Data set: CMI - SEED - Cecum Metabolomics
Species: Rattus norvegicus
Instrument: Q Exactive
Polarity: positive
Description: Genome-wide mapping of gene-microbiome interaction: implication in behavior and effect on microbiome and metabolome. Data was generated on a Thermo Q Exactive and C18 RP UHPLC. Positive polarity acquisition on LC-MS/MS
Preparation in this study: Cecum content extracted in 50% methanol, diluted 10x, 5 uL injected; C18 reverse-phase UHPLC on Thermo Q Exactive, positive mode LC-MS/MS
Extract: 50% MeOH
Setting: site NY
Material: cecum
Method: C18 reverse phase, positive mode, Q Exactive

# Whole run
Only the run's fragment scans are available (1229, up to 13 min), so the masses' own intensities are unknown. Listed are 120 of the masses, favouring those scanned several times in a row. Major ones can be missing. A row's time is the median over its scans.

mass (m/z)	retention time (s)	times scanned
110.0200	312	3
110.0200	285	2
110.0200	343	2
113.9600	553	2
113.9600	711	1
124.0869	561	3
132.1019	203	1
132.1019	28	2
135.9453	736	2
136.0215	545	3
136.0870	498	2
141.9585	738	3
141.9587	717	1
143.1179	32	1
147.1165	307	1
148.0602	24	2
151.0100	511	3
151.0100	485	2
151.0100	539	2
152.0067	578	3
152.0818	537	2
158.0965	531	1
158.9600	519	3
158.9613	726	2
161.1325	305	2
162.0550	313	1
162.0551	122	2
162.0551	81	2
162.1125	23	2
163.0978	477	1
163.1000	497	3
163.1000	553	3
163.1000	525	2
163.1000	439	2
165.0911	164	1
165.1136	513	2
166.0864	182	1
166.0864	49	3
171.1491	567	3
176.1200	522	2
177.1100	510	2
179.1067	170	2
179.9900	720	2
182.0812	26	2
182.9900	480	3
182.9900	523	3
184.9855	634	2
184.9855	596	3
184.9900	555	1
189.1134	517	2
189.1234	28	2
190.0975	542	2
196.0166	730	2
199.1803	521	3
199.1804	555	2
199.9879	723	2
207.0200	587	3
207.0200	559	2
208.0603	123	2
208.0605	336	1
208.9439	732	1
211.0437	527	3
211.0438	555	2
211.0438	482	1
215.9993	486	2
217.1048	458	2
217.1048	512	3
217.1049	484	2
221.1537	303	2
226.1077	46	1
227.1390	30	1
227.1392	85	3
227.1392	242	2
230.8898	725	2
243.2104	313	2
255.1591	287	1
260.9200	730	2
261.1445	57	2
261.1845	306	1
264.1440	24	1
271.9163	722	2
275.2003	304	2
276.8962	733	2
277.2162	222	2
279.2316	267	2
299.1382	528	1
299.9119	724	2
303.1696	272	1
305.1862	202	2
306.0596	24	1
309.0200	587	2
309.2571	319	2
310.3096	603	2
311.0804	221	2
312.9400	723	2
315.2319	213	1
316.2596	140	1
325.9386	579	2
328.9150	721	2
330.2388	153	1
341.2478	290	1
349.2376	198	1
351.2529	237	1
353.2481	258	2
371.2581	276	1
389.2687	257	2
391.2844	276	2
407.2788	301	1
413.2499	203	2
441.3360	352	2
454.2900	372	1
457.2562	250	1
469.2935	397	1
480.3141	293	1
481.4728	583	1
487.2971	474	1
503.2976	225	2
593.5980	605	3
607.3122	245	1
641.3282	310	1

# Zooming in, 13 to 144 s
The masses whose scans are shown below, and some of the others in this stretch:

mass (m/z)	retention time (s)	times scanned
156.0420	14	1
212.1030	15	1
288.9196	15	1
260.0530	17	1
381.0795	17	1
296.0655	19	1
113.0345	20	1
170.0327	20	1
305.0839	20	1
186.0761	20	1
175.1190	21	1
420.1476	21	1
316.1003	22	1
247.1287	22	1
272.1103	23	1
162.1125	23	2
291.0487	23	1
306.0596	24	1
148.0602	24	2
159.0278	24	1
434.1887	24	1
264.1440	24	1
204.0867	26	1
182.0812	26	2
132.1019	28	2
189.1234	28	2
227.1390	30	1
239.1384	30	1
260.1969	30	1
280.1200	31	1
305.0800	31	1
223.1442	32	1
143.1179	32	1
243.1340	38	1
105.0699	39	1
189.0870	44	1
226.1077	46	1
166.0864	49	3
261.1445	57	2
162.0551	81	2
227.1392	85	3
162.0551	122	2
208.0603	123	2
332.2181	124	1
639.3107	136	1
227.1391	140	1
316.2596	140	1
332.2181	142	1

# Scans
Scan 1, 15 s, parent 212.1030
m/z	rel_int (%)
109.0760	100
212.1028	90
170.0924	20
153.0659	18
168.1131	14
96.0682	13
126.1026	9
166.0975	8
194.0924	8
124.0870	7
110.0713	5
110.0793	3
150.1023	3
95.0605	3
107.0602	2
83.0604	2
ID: [M+H]+ of C9H13N3O3, probably N-Acetyl-3-methylhistidine, CC(=O)NC(Cc1cncn1C)C(=O)O. Class: Carboxylic acids and derivatives.
Chance of each structure for C9H13N3O3 [M+H]+:
  71% N-Acetyl-3-methylhistidine, CC(=O)NC(Cc1cncn1C)C(=O)O
  7% N-Acetyl-1-methyl-histidine, CC(=O)NC(Cc1cn(C)cn1)C(=O)O
  22% something else
Assigned peaks:
  109.0760 = C6H9N2+
  110.0713 = C5H8N3+ histidine immonium
  124.0870 = C6H10N3+
  126.1026 = C6H12N3+
  153.0659 = C7H9N2O2+ from *C(Cc1cncn1C)C(=O)O
  166.0975 = C8H12N3O+
  168.1131 = C8H14N3O+
  170.0924 = C7H12N3O2+
  194.0924 = C9H12N3O2+
  212.1028 = C9H14N3O3+ precursor

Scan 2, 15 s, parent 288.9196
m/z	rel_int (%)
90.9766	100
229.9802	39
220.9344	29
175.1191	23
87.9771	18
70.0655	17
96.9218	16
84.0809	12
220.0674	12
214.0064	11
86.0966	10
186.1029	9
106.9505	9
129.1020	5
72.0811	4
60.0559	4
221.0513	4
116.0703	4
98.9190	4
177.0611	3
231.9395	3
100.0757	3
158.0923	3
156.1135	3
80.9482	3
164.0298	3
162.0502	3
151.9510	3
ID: Reads as inorganic or metal-containing ion. A better scan would help confirm this.

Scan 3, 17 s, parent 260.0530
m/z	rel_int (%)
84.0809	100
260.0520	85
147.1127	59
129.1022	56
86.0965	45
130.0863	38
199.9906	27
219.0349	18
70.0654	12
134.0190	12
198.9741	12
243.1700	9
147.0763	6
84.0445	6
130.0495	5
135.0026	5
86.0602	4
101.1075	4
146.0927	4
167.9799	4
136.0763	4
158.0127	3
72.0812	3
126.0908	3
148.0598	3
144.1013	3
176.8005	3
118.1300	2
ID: Best ion formula, uncertain: C11H11NNaO5+. This ion alone may not settle the call.

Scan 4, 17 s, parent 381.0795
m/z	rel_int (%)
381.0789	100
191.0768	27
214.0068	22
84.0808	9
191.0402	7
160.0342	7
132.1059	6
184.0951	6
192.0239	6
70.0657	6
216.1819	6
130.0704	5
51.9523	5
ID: Reads as inorganic or metal-containing ion. A better scan would help confirm this.

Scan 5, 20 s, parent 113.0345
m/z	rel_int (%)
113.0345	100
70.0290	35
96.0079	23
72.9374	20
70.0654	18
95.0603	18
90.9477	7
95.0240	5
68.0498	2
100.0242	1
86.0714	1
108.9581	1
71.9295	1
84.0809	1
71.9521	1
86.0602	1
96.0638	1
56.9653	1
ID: [M+H]+ of C4H4N2O2, probably Uracil, O=c1cc[nH]c(=O)[nH]1.

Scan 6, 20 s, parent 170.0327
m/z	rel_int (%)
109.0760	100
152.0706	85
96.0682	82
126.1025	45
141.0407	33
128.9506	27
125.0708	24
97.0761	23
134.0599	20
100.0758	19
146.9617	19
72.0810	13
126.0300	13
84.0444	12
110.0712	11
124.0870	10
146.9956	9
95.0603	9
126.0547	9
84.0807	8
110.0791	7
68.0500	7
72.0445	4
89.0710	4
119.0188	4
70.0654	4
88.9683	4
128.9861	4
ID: Reads as inorganic or metal-containing ion. A better scan would help confirm this.

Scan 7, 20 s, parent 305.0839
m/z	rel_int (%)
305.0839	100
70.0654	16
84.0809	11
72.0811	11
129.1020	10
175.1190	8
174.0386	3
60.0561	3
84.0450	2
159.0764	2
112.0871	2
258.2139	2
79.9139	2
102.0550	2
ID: Fragments with one fitting formula: 159.0764 C6H11N2O3+, 112.0871 C5H10N3+, 102.0550 C4H8NO2+, 84.0809 C5H10N+, 84.0450 C4H6NO+, 72.0811 C4H10N+, 70.0654 C4H8N+. Commonly read as 84.0809 (lysine or pipecolate immonium), 70.0654 (proline immonium), though other structures fit. Tentative formulas, best first: C8H13N6O7+, score 0.11.

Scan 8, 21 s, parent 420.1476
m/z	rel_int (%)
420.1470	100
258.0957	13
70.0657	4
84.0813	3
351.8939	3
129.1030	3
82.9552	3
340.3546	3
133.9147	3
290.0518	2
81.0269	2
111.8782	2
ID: Best ion formula, uncertain: C15H27NNaO11+. A better scan would help confirm this.

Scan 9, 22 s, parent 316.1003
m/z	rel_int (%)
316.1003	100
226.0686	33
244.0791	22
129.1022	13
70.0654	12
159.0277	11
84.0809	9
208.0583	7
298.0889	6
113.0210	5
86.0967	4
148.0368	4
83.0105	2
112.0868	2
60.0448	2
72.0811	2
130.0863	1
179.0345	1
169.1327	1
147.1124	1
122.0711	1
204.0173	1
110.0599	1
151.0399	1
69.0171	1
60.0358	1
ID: Tentatively N-Acetylmuramic Acid, CC(=O)NC1C(O)OC(CO)C(O)C1OC(C)C(=O)O (C11H19NO8, [M+Na]+). Class: Organooxygen compounds.
Chance of each structure for C11H19NO8 [M+Na]+:
  74% N-Acetylmuramic Acid, CC(=O)NC1C(O)OC(CO)C(O)C1OC(C)C(=O)O
  26% something else
Assigned peaks:
  60.0448 = C2H6NO+
  70.0654 = C4H8N+
  72.0811 = C4H10N+
  83.0105 = C2H4NaO2+
  84.0809 = C5H10N+
  86.0967 = C5H12N+
  113.0210 = C3H6NaO3+
  130.0863 = C6H12NO2+
  148.0368 = C6H7NNaO2+
  208.0583 = C8H11NNaO4+
  226.0686 = C8H13NNaO5+
  244.0791 = C8H15NNaO6+
  298.0889 = C11H17NNaO7+
  316.1003 = C11H19NNaO8+ precursor

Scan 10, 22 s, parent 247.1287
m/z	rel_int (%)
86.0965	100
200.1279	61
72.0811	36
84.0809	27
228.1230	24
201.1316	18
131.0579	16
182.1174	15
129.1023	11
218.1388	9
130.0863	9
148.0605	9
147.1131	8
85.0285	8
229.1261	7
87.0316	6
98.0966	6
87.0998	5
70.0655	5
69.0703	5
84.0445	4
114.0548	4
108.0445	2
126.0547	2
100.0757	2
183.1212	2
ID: Tentatively aspartylleucine, CC(C)CC(NC(=O)C(N)CC(=O)O)C(=O)O or a related isomer (C10H18N2O5, [M+H]+). Class: Carboxylic acids and derivatives.
Assigned peaks:
  69.0703 = C5H9+
  70.0655 = C4H8N+
  72.0811 = C4H10N+
  84.0445 = C4H6NO+
  84.0809 = C5H10N+
  85.0285 = C4H5O2+
  86.0965 = C5H12N+
  98.0966 = C6H12N+
  114.0548 = C5H8NO2+
  129.1023 = C6H13N2O+
  130.0863 = C6H12NO2+
  147.1131 = C6H15N2O2+
  148.0605 = C5H10NO4+

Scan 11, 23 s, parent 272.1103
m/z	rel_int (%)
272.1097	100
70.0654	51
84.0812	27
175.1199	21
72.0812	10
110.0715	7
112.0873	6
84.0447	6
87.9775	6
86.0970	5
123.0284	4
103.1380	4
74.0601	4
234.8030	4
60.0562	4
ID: Best ion formula, uncertain: C10H19NNaO6+. This ion alone may not settle the call.
Assigned peaks:
  70.0654 = C4H8N+
  72.0812 = C4H10N+
  74.0601 = C3H8NO+
  84.0447 = C4H6NO+
  84.0812 = C5H10N+
  86.0970 = C5H12N+
  123.0284 = C3H7O5+
  272.1097 = C10H19NNaO6+ precursor

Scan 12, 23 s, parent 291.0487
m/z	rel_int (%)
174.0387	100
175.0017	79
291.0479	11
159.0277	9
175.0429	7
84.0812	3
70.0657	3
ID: Tentative formulas, best first: C8H12N4O6P+, score 0.23.

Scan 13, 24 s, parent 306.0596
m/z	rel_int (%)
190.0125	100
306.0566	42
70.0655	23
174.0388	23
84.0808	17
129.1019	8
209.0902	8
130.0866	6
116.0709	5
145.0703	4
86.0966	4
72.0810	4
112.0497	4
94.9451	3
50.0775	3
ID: Tentatively Adenosine, Nc1ncnc2c1ncn2C1OC(CO)C(O)C1O or a related isomer (C10H13N5O4, [M+K]+). This ion alone may not settle the call.
Assigned peaks:
  70.0655 = C4H8N+
  84.0808 = C5H10N+
  116.0709 = C5H10NO2+
  130.0866 = C6H12NO2+
  306.0566 = C10H13KN5O4+ precursor

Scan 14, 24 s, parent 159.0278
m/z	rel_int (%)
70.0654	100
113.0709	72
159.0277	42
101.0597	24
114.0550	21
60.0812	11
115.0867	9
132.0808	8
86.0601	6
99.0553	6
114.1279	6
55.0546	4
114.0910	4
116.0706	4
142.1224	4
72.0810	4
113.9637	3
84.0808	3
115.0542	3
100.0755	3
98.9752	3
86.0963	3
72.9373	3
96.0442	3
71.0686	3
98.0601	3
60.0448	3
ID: The ion is C5H4N4NaO+. May be an in-source fragment. Much of the strong signal is not assigned to this ion.

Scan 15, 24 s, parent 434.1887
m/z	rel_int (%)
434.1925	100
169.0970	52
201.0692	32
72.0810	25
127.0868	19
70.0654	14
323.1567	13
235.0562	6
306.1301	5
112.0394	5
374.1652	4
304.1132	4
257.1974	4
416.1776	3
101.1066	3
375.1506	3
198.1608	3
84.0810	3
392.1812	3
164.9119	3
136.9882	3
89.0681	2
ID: Fragments with one fitting formula: 169.0970 C8H13N2O2+, 127.0868 C6H11N2O+, 112.0394 C5H6NO2+, 84.0810 C5H10N+, 72.0810 C4H10N+, 70.0654 C4H8N+. Commonly read as 70.0654 (proline immonium), though other structures fit.

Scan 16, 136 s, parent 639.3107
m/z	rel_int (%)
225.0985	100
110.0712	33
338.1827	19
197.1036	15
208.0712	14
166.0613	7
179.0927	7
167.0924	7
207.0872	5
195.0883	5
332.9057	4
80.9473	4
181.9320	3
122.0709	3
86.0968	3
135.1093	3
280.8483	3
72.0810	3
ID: Best ion formula, uncertain: C27H43N8O10+.
Assigned peaks:
  110.0712 = C5H8N3+
  166.0613 = C7H8N3O2+
  179.0927 = C8H11N4O+
  195.0883 = C8H11N4O2+
  197.1036 = C8H13N4O2+
  208.0712 = C9H10N3O3+
  225.0985 = C9H13N4O3+
  338.1827 = C15H24N5O4+

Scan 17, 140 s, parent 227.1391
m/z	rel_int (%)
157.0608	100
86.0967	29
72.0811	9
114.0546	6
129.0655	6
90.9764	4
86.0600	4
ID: [M+H]+ of C11H18N2O3, probably pentobarbital, CCCC(C)C1(CC)C(=O)NC(=O)NC1=O.
Chance of each structure for C11H18N2O3 [M+H]+:
  75% pentobarbital, CCCC(C)C1(CC)C(=O)NC(=O)NC1=O
  5% 5-ethyl-5-pentan-3-yl-1,3-diazinane-2,4,6-trione, CCC(CC)C1(CC)C(=O)NC(=O)NC1=O
  20% something else
Assigned peaks:
  72.0811 = C4H10N+
  86.0600 = C4H8NO+
  86.0967 = C5H12N+
  114.0546 = C5H8NO2+
  129.0655 = C5H9N2O2+
  157.0608 = C6H9N2O3+ from *C1(CC)C(=O)NC(=O)NC1=O

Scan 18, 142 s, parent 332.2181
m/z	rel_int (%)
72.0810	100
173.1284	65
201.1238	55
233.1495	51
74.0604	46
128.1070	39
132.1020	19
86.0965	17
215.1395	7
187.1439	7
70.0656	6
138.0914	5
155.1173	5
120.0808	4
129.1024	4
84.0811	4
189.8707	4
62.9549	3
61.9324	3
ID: Likely formula C15H29N3O5 ([M+H]+, ion C15H30N3O5+). Class: Polypeptides.
Chance of each structure for C15H29N3O5 [M+H]+:
  16% Val-Thr-Leu, CC(C)CC(NC(=O)C(NC(=O)C(N)C(C)C)C(C)O)C(=O)O
  6% Val-Thr-Ile, CCC(C)C(NC(=O)C(NC(=O)C(N)C(C)C)C(C)O)C(=O)O
  78% something else
Assigned peaks:
  70.0656 = C4H8N+
  72.0810 = C4H10N+
  74.0604 = C3H8NO+
  86.0965 = C5H12N+
  120.0808 = C8H10N+
  128.1070 = C7H14NO+
  129.1024 = C6H13N2O+
  132.1020 = C6H14NO2+
  138.0914 = C8H12NO+
  155.1173 = C8H15N2O+
  173.1284 = C8H17N2O2+
  187.1439 = C9H19N2O2+
  201.1238 = C9H17N2O3+
  215.1395 = C10H19N2O3+
  233.1495 = C10H21N2O4+

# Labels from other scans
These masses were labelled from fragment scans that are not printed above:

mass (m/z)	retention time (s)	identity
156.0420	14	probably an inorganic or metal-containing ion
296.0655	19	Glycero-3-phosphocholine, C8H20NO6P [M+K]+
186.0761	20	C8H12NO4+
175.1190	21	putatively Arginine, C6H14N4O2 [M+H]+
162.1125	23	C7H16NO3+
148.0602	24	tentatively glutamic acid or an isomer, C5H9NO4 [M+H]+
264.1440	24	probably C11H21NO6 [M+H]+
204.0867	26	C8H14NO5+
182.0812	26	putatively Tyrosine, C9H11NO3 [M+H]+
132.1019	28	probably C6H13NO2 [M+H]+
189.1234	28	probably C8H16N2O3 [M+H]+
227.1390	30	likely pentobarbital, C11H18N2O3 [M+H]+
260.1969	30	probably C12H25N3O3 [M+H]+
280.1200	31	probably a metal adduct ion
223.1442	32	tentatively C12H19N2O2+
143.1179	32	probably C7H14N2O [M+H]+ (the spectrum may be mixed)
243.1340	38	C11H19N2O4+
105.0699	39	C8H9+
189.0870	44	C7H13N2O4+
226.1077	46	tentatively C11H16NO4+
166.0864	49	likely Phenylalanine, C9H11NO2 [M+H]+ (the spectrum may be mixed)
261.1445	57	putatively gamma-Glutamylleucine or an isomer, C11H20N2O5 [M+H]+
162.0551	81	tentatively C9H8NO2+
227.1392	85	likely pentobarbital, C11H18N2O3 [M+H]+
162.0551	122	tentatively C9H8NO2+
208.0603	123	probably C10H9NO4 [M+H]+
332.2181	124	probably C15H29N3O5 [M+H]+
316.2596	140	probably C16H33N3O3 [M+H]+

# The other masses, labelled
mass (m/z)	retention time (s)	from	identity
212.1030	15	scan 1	likely N-Acetyl-3-methylhistidine, C9H13N3O3 [M+H]+
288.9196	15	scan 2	probably an inorganic or metal-containing ion
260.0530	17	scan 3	tentatively C11H11NNaO5+
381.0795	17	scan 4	probably an inorganic or metal-containing ion
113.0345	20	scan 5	likely Uracil, C4H4N2O2 [M+H]+
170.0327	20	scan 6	probably an inorganic or metal-containing ion
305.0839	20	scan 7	no label
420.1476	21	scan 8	tentatively C15H27NNaO11+
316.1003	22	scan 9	tentatively N-Acetylmuramic Acid, C11H19NO8 [M+Na]+
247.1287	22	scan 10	tentatively aspartylleucine or an isomer, C10H18N2O5 [M+H]+
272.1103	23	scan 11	tentatively C10H19NNaO6+
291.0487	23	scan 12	no label
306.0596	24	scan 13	tentatively Adenosine or an isomer, C10H13N5O4 [M+K]+
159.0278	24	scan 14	probably C5H4N4NaO+ (the spectrum may be mixed)
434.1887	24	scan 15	no label
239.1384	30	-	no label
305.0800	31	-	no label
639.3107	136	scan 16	tentatively C27H43N8O10+
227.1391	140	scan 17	likely pentobarbital, C11H18N2O3 [M+H]+
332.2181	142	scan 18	probably C15H29N3O5 [M+H]+